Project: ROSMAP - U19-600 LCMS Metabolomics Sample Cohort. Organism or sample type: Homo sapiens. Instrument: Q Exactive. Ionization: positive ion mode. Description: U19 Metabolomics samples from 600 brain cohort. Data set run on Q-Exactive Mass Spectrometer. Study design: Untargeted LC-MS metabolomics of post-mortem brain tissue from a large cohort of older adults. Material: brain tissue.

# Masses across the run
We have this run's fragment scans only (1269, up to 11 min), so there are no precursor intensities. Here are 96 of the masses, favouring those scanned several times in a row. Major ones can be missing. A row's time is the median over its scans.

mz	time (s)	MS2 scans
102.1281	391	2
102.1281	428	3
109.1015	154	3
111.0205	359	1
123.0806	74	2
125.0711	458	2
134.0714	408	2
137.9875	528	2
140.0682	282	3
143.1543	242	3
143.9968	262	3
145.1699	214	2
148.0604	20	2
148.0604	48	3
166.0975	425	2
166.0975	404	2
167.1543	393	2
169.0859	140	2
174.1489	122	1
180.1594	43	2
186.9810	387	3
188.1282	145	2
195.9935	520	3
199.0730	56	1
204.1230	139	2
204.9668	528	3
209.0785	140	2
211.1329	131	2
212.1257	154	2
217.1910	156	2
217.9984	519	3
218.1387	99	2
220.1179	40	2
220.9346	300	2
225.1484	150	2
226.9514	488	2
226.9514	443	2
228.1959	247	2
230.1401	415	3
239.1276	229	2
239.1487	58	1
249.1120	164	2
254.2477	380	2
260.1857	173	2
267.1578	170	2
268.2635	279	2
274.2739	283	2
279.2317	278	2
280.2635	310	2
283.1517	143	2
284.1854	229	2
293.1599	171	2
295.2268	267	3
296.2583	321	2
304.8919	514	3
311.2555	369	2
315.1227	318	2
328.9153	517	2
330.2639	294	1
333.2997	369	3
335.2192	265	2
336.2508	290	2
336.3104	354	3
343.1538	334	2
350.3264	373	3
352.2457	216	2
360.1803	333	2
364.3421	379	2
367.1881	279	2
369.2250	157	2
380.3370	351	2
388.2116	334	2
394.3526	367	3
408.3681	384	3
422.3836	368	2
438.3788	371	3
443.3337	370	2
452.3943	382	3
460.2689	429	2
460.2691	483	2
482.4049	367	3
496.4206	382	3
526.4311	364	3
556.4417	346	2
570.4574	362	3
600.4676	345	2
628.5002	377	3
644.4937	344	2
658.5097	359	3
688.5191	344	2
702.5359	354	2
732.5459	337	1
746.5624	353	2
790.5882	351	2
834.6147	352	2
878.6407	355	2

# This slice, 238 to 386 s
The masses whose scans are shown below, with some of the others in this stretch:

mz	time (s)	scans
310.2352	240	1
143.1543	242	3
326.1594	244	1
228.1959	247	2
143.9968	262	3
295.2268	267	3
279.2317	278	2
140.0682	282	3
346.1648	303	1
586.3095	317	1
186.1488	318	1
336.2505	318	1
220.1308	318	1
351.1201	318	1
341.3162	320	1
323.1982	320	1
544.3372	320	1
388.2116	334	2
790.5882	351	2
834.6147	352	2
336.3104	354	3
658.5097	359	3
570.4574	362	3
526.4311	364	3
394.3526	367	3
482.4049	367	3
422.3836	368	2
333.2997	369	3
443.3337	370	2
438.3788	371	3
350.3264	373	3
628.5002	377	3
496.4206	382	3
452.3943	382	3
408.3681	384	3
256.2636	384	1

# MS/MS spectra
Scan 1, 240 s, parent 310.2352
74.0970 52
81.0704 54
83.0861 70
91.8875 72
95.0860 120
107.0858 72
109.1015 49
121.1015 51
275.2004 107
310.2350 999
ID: The ion is C16H33NNaO3+. This ion alone may not settle the call.
Peak assignments: 310.2350: precursor | 121.1015: C9H13+ | 109.1015: C8H13+ | 107.0858: C8H11+ | 95.0860: C7H11+ | 83.0861: C6H11+ | 81.0704: C6H9+ | 74.0970: C4H12N+

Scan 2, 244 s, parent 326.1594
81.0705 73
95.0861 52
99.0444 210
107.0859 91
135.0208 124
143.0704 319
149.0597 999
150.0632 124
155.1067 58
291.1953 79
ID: C16H24NO6+; most likely C16H20O6 as [M+NH4]+. No structure assigned. Likely class: Benzene and substituted derivatives.
Peak assignments: 155.1067: C9H15O2+ | 149.0597: C9H9O2+ | 143.0704: C7H11O3+ | 107.0859: C8H11+ | 99.0444: C5H7O2+ | 95.0861: C7H11+ | 81.0705: C6H9+
Candidates for C16H20O6 [M+NH4]+, with the chance of each: CC(=O)CCC(=O)OCCOCCOC(=O)c1ccccc1 (in silico) (20%) | other (80%)

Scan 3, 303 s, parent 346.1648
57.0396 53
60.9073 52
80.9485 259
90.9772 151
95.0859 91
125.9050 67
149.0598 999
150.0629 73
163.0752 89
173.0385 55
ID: C19H24NO5+; most likely C19H20O5 as [M+NH4]+. No structure assigned.
Peak assignments: 163.0752: C10H11O2+ | 149.0598: C9H9O2+ | 95.0859: C7H11+
Candidates for C19H20O5 [M+NH4]+, with the chance of each: 3-(2-benzoyloxyethoxy)propyl benzoate, O=C(OCCCOCCOC(=O)c1ccccc1)c1ccccc1 (29%) | 2-(2-benzoyloxypropoxy)ethyl benzoate, CC(COCCOC(=O)c1ccccc1)OC(=O)c1ccccc1 (20%) | 2-(1-benzoyloxypropan-2-yloxy)ethyl benzoate, CC(COC(=O)c1ccccc1)OCCOC(=O)c1ccccc1 (6%) | other (45%)

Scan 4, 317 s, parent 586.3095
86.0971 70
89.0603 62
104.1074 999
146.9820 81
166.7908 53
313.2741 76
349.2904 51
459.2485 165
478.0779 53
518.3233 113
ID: By mass alone: 104.1074 C5H14NO+, 89.0603 C4H9O2+. Possible markers: 104.1074 (choline).

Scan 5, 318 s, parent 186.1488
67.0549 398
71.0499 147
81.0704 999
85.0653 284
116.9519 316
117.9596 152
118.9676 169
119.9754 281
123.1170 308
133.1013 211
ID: C10H20NO2+; most likely C10H16O2 as [M+NH4]+. No structure assigned.
Peak assignments: 133.1013: C10H13+ (2 H2O + NH3 lost) | 123.1170: C9H15+ (CH5NO2 lost) | 85.0653: C5H9O+ | 81.0704: C6H9+ | 71.0499: C4H7O+ | 67.0549: C5H7+

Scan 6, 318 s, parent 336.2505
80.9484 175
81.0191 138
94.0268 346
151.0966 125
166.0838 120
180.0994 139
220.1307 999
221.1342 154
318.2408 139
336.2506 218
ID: C18H35NNaO3+; most likely C18H35NO3 as [M+Na]+. No structure assigned. This scan alone may not settle the call.
Peak assignments: 336.2506: precursor | 318.2408: C18H33NNaO2+ (H2O lost) | 220.1307: C11H19NNaO2+ | 180.0994: C8H15NNaO2+ | 166.0838: C7H13NNaO2+ | 94.0268: C3H5NNaO+

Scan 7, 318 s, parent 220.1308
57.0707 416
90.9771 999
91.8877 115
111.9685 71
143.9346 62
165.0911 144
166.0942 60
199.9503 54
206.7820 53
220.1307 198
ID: Reads as inorganic or metal-containing ion. This scan alone may not settle the call.

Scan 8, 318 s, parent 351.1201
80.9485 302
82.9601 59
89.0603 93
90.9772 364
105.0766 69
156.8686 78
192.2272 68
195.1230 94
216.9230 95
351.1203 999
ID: The ion is C19H20NaO5+. This ion alone may not settle the call.

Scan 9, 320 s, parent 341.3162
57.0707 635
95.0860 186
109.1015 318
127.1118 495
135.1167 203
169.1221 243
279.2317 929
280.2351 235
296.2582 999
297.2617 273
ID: Best ion formula, uncertain: C20H41N2O2+.
Peak assignments: 296.2582: C18H34NO2+ (C2H7N lost) | 169.1221: C10H17O2+ | 135.1167: C10H15+ | 127.1118: C8H15O+ | 109.1015: C8H13+ | 95.0860: C7H11+ | 57.0707: C4H9+

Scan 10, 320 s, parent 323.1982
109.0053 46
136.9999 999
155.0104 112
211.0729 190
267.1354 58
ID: [M+H]+ of C15H31O5P, probably butyl 3-dibutoxyphosphorylpropanoate, CCCCOC(=O)CCP(=O)(OCCCC)OCCCC. Likely class: Organic phosphonic acids and derivatives.
Peak assignments: 267.1354: C11H24O5P+ (C4H8 lost) | 211.0729: C7H16O5P+ | 155.0104: C3H8O5P+ | 136.9999: C3H6O4P+ | 109.0053: C2H6O3P+
Candidates for C15H31O5P [M+H]+, with the chance of each: butyl 3-dibutoxyphosphorylpropanoate, CCCCOC(=O)CCP(=O)(OCCCC)OCCCC (73%) | other (27%)

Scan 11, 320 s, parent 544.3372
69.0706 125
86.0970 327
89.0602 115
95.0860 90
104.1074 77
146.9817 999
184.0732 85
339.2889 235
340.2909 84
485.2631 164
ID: Probably LPC 18:1, C26H52NO7P, as [M+Na]+.
Peak assignments: 146.9817: C2H5NaO4P+ | 104.1074: C5H14NO+ | 95.0860: C7H11+ | 86.0970: C5H12N+ | 69.0706: C5H9+

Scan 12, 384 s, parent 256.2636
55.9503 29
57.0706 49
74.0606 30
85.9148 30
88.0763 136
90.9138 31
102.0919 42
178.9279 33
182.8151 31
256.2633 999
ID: C16H34NO+; most likely C16H33NO as [M+H]+. No structure assigned.
Peak assignments: 256.2633: precursor | 102.0919: C5H12NO+ | 88.0763: C4H10NO+ | 74.0606: C3H8NO+ | 57.0706: C4H9+
Candidates for C16H33NO [M+H]+, with the chance of each: Palmitamide, CCCCCCCCCCCCCCCC(N)=O (10%) | 4-Dodecylmorpholine, CCCCCCCCCCCCN1CCOCC1 (6%) | other (84%)

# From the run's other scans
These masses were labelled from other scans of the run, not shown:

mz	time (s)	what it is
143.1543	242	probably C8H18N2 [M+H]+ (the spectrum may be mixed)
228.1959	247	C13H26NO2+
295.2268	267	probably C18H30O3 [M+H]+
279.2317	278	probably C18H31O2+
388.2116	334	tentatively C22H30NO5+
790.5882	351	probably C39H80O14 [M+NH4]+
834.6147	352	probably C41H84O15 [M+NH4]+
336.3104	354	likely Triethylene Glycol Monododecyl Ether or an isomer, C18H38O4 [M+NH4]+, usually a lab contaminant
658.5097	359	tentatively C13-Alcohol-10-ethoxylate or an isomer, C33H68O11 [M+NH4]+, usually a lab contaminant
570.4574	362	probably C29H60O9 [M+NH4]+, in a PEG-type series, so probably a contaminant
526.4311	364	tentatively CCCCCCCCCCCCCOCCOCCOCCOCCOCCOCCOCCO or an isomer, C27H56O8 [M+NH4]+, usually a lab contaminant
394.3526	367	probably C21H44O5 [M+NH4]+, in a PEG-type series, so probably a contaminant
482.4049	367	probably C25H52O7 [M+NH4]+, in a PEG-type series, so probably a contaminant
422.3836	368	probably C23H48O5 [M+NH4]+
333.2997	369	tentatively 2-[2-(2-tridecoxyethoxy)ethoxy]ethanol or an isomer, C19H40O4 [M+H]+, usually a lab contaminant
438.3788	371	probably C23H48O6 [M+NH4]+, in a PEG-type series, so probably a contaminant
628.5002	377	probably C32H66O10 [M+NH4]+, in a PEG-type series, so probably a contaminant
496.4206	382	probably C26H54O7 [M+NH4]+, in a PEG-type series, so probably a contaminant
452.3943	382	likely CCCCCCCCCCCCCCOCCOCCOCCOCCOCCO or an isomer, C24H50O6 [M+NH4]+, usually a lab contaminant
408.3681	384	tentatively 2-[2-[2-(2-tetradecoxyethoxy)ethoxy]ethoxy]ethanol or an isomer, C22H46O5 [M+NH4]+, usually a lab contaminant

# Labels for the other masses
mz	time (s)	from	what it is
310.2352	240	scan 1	probably C16H33NNaO3+
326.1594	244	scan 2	probably C16H20O6 [M+NH4]+
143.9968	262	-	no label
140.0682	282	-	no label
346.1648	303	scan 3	probably C19H20O5 [M+NH4]+
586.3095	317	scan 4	no label
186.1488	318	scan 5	probably C10H16O2 [M+NH4]+
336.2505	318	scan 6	probably C18H35NO3 [M+Na]+
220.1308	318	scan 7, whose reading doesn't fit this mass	no label
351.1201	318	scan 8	probably C19H20NaO5+
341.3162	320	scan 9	tentatively C20H41N2O2+
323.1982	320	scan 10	likely butyl 3-dibutoxyphosphorylpropanoate, C15H31O5P [M+H]+, usually a lab contaminant
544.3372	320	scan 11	likely LPC 18:1, C26H52NO7P [M+Na]+
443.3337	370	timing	probably [M+Na]+ of the molecule that gives 438.3788 (C23H48O6), in a PEG-type series, so probably a contaminant
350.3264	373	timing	probably [M+NH4]+ of the molecule that gives 333.2997 (tentatively 2-[2-(2-tridecoxyethoxy)ethoxy]ethanol or an isomer), usually a lab contaminant
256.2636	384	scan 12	probably C16H33NO [M+H]+

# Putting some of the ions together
- At 369 s, 2 masses probably come from one molecule, tentatively 2-[2-(2-tridecoxyethoxy)ethoxy]ethanol or an isomer (C19H40O4), usually a lab contaminant: 333.2997 [M+H]+ and 350.3264 [M+NH4]+.
- At 371 s, 2 masses probably come from one molecule, C23H48O6, in a PEG-type series, so probably a contaminant: 438.3788 [M+NH4]+ and 443.3337 [M+Na]+.